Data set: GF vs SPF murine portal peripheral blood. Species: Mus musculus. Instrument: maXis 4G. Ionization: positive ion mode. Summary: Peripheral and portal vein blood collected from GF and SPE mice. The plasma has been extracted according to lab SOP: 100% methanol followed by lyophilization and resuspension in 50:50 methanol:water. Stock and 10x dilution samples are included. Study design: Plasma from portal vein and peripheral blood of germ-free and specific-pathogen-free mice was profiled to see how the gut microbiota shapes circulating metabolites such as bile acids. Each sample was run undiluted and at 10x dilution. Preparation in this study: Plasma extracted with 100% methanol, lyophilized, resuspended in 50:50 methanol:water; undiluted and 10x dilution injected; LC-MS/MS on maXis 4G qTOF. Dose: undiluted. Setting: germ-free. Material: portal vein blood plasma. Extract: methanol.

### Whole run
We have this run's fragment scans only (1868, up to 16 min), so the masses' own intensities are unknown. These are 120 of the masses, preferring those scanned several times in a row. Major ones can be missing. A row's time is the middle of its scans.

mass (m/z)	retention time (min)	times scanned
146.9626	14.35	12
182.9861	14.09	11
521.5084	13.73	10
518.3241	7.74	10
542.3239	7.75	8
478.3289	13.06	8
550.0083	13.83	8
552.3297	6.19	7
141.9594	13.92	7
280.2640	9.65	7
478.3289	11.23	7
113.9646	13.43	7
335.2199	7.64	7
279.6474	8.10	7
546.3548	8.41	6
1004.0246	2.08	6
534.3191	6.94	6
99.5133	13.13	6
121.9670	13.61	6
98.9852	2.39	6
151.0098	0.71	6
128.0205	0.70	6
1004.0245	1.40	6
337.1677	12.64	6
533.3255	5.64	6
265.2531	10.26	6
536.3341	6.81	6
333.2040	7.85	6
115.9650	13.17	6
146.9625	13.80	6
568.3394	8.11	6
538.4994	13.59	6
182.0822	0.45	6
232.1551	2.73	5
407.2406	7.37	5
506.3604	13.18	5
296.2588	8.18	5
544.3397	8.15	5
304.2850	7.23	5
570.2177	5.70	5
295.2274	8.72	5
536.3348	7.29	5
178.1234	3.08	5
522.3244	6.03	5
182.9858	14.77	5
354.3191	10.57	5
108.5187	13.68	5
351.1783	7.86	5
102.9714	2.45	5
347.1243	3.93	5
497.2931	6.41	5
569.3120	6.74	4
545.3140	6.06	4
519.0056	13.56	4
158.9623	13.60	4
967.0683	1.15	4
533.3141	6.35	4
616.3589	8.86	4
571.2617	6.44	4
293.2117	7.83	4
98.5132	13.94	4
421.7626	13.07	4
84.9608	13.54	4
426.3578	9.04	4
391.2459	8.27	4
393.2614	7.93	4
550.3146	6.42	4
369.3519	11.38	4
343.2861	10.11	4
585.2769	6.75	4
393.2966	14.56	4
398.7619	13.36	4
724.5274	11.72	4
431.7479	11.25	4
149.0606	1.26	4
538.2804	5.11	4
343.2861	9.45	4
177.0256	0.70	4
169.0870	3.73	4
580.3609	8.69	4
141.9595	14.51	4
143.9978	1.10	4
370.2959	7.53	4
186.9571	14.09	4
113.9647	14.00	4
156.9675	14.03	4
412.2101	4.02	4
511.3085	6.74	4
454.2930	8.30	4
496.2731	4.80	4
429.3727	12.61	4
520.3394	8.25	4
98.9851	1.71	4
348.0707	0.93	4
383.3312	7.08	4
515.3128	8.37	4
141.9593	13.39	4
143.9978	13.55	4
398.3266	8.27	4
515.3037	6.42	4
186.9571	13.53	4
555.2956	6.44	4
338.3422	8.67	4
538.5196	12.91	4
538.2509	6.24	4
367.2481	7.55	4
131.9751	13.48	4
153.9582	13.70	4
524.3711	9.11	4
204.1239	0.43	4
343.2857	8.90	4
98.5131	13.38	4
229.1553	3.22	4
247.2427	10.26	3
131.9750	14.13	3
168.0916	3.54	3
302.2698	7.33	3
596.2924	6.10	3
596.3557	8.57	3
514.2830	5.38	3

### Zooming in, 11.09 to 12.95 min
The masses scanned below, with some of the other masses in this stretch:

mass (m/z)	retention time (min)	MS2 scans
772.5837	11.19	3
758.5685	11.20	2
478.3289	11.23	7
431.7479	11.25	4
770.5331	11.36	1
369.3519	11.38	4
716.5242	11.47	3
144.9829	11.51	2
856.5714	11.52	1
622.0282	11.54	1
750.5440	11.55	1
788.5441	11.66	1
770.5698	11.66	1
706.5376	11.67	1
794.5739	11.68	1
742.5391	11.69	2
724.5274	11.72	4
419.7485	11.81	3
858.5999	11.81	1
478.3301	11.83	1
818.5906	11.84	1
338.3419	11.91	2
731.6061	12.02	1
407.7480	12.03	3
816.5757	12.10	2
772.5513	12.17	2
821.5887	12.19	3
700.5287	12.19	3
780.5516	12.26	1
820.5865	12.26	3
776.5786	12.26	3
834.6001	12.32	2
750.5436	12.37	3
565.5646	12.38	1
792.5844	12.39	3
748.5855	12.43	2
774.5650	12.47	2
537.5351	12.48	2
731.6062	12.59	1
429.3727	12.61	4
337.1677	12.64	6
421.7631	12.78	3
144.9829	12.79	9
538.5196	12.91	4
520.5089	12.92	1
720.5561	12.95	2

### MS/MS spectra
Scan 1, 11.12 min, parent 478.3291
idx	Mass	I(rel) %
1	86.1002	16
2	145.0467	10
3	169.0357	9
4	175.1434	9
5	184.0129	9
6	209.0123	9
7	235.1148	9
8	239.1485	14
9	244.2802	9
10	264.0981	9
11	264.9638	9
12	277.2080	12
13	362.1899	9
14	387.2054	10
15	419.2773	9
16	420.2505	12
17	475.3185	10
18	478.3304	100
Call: Best ion formula, uncertain: C24H49NO6P+.

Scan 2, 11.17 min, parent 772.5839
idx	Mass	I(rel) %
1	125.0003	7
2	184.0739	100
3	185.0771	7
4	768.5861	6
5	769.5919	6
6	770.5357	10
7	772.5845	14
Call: Ion formula C43H83NO8P+; adduct and structure open. Estimated probability 1.00. Class: Glycerophospholipids.
Fragment ions: 772.5845 = C43H83NO8P+ (precursor); 184.0739 = C5H15NO4P+; 125.0003 = C2H6O4P+

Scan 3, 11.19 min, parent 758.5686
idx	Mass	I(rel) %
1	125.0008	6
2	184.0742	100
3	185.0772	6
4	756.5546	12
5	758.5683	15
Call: Fragments are those of a phosphatidylcholine. Mass fits PC 34:2, C42H80NO8P, as [M+H]+. Sum composition; the individual chains are not resolved.
Fragment ions: 758.5683 = C42H81NO8P+ (precursor); 184.0742 = C5H15NO4P+; 125.0008 = C2H6O4P+

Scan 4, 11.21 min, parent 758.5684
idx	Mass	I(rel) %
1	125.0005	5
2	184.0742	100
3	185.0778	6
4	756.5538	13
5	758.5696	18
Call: phosphatidylcholine; PC 34:2; C42H80NO8P; [M+H]+. Sum composition; the individual chains are not resolved.
Fragment ions: 758.5696 = C42H81NO8P+ (precursor); 184.0742 = C5H15NO4P+; 125.0005 = C2H6O4P+

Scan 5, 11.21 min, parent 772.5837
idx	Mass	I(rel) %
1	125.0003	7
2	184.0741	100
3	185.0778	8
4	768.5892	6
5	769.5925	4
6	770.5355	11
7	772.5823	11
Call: Ion formula C43H83NO8P+; adduct and structure open. Estimated probability 1.00. Class: Glycerophospholipids.
Fragment ions: 772.5823 = C43H83NO8P+ (precursor); 184.0741 = C5H15NO4P+; 125.0003 = C2H6O4P+

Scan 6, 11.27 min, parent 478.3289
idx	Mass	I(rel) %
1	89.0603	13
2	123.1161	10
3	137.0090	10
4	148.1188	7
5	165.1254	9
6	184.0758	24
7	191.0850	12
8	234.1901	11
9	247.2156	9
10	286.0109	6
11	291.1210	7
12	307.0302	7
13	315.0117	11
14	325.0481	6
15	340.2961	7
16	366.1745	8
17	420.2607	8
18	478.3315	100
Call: Best ion formula, uncertain: C24H49NO6P+.

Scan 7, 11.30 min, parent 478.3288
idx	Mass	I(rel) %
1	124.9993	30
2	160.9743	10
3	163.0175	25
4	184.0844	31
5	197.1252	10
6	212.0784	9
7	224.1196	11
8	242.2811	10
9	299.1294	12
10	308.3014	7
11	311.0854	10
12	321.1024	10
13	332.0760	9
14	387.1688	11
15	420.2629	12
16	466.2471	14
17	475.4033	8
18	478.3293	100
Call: Best ion formula, uncertain: C24H49NO6P+. A better scan would help confirm this.

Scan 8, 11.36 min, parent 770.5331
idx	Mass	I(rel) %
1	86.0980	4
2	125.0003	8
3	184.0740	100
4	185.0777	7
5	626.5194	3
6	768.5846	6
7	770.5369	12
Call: Tentatively the lipid PC 34:4;O (C42H76NO9P, [M+H]+). Estimated probability 0.66.
Fragment ions: 770.5369 = C42H77NO9P+ (precursor); 184.0740 = C5H15NO4P+; 125.0003 = C2H6O4P+

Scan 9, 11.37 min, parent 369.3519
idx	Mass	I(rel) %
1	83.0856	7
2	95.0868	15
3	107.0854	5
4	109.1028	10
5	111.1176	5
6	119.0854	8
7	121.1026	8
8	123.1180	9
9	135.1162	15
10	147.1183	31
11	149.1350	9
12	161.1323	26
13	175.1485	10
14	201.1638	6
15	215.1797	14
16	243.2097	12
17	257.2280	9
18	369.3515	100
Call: Ion formula C27H45+; adduct and structure open. A better scan would help confirm this. Estimated probability 0.95.
Fragment ions: 369.3515 = C27H45+ (precursor); 257.2280 = C19H29+; 215.1797 = C16H23+; 201.1638 = C15H21+; 175.1485 = C13H19+; 161.1323 = C12H17+; 147.1183 = C11H15+; 123.1180 = C9H15+; 121.1026 = C9H13+; 119.0854 = C9H11+; 111.1176 = C8H15+; 107.0854 = C8H11+; 95.0868 = C7H11+; 83.0856 = C6H11+

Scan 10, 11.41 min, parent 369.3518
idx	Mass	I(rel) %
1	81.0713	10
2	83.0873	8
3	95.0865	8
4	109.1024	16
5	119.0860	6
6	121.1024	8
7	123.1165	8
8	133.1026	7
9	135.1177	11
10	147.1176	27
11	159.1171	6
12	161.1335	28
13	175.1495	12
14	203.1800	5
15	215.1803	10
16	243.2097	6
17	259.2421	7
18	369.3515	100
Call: C27H45+; most likely C27H48O2 as [M+H-2H2O]+. No structure assigned. Estimated probability 0.83. Class: Steroids and steroid derivatives.
Chance of each structure for C27H48O2 [M+H-2H2O]+: 13% 5-beta-cholestan-3-beta,6-beta-diol, CC(C)CCCC(C)C1CCC2C3CC(O)C4CC(O)CCC4(C)C3CCC12C; 6% CC(C)CCCC(C)C1CCC2C3CCC4CC(O)CC(O)C4(C)C3CCC12C; 5% 5beta-cholestane-3alpha,7alpha-diol, CC(C)CCCC(C)C1CCC2C3C(O)CC4CC(O)CCC4(C)C3CCC12C; 5% 5alpha-Hydroxycholesterol, CC(C)CCCC(C)C1CCC2C3CCC4(O)CC(O)CCC4(C)C3CCC12C; 71% none of these
Fragment ions: 369.3515 = C27H45+ (precursor); 215.1803 = C16H23+; 203.1800 = C15H23+; 175.1495 = C13H19+; 161.1335 = C12H17+; 159.1171 = C12H15+; 147.1176 = C11H15+; 135.1177 = C10H15+; 133.1026 = C10H13+; 123.1165 = C9H15+; 121.1024 = C9H13+; 119.0860 = C9H11+; 109.1024 = C8H13+; 95.0865 = C7H11+

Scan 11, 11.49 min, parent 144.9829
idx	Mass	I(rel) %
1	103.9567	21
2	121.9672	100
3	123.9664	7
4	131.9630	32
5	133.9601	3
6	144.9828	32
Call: Reads as chromium adduct ion (CrC2H7NO3+). A better scan would help confirm this. Estimated probability 0.84.

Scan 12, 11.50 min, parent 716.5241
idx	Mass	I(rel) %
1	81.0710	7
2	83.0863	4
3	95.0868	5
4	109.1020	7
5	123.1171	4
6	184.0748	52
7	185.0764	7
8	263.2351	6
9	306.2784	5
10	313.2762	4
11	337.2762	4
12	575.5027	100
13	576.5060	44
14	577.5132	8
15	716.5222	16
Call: Ion formula C39H75NO8P+; adduct and structure open.

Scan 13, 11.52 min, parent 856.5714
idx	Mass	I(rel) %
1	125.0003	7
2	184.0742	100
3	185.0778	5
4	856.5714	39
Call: Best ion formula, uncertain: C46H83NO11P+. A better scan would help confirm this. Estimated probability 0.76.
Fragment ions: 856.5714 = C46H83NO11P+ (precursor); 184.0742 = C5H15NO4P+; 125.0003 = C2H6O4P+

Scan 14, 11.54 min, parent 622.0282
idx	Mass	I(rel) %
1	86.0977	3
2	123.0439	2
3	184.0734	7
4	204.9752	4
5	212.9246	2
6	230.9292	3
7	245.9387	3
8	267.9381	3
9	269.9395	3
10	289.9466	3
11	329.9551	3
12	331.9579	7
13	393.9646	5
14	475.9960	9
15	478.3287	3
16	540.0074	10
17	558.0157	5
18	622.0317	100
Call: Losses from the precursor: CH2O2 + H2O to 558.0157.

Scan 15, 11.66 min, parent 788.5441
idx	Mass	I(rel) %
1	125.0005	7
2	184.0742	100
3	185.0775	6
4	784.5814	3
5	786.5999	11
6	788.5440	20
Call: Likely the lipid PS 36:2 (C42H78NO10P, [M+H]+). Estimated probability 0.84.
Fragment ions: 788.5440 = C42H79NO10P+ (precursor); 184.0742 = C5H15NO4P+; 125.0005 = C2H6O4P+

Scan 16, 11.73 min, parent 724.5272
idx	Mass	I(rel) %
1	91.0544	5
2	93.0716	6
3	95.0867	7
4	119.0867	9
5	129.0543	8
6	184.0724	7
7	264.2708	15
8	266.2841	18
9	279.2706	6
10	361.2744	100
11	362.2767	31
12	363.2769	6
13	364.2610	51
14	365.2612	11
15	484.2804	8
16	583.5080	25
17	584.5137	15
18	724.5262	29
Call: Ion formula C41H75NO7P+; adduct and structure open.

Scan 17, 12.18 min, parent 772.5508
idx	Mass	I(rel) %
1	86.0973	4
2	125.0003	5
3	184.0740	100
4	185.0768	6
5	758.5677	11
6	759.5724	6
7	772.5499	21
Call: Likely the lipid PC 34:3;O (C42H78NO9P, [M+H]+). Estimated probability 0.85.
Fragment ions: 772.5499 = C42H79NO9P+ (precursor); 184.0740 = C5H15NO4P+; 125.0003 = C2H6O4P+

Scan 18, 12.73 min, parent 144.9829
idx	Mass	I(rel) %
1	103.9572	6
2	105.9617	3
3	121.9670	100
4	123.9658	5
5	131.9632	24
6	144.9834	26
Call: Reads as inorganic or metal-containing ion. Estimated probability 0.80.

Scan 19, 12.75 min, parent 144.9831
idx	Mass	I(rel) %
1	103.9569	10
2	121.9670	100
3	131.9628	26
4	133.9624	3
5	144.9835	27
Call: Reads as inorganic or metal-containing ion. Estimated probability 0.80.

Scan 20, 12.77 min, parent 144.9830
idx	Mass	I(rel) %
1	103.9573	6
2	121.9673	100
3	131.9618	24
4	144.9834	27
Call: Reads as inorganic or metal-containing ion. Estimated probability 0.80.

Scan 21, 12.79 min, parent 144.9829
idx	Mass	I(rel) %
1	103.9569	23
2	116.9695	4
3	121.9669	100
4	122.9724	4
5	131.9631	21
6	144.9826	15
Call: Best ion formula, uncertain: C5H2N2NaS+. The call may need more than this one scan. Some main peaks are unassigned, so the spectrum may be mixed.

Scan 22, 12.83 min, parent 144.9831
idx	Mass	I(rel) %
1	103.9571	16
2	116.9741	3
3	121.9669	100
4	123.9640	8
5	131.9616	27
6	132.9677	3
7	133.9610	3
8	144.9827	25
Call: Best ion formula, uncertain: C5H2N2NaS+. The call may need more than this one scan. Some main peaks are unassigned, so the spectrum may be mixed.

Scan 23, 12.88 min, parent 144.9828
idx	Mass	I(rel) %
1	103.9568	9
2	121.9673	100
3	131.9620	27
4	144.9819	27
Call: Reads as inorganic or metal-containing ion. Estimated probability 0.80.

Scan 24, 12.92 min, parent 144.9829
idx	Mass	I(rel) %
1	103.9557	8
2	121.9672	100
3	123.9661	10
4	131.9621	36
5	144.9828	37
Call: Reads as inorganic or metal-containing ion. Estimated probability 0.80.

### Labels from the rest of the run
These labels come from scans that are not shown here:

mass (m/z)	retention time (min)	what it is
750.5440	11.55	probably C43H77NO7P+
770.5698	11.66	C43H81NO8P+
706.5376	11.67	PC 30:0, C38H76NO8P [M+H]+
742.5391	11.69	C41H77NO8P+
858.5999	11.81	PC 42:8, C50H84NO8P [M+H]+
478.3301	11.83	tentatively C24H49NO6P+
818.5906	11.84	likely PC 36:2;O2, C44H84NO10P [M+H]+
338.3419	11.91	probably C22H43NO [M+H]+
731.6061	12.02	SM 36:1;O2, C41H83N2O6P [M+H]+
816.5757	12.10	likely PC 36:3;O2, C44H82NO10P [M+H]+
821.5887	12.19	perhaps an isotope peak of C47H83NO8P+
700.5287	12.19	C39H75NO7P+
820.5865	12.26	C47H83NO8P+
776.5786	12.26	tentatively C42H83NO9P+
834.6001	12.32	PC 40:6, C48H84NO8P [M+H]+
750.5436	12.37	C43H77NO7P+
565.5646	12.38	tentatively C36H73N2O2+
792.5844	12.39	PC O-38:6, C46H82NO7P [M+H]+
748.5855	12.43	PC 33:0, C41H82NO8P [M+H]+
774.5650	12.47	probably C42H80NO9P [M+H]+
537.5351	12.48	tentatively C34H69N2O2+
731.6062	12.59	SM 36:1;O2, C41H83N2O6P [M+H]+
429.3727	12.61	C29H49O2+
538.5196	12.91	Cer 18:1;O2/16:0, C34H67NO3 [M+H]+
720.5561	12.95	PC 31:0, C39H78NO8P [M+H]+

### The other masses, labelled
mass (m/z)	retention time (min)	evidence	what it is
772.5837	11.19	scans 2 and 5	C43H83NO8P+
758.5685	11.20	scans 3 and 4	PC 34:2, C42H80NO8P [M+H]+
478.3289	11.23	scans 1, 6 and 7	tentatively C24H49NO6P+
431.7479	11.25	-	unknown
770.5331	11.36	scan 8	tentatively PC 34:4;O, C42H76NO9P [M+H]+
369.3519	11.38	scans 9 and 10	probably C27H48O2 [M+H-2H2O]+
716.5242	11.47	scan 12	probably C39H75NO8P+
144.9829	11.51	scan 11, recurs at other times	probably a chromium adduct ion (perhaps background, or a peak's tail)
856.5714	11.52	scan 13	tentatively C46H83NO11P+
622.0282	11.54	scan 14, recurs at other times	unknown (perhaps background, or a peak's tail)
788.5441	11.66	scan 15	likely PS 36:2, C42H78NO10P [M+H]+
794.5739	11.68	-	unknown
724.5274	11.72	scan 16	probably C41H75NO7P+
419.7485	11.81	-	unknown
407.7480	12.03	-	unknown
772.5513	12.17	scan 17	likely PC 34:3;O, C42H78NO9P [M+H]+
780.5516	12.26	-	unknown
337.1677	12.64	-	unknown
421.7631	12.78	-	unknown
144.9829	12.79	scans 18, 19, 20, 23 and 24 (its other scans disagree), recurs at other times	probably an inorganic or metal-containing ion (perhaps background, or a peak's tail)
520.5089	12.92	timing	probably [M+H-H2O]+ of the molecule that gives 538.5196 (Cer 18:1;O2/16:0)

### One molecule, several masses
- At 12.91 min, 2 masses probably come from one molecule, Cer 18:1;O2/16:0 (C34H67NO3): 538.5196 [M+H]+ and 520.5089 [M+H-H2O]+.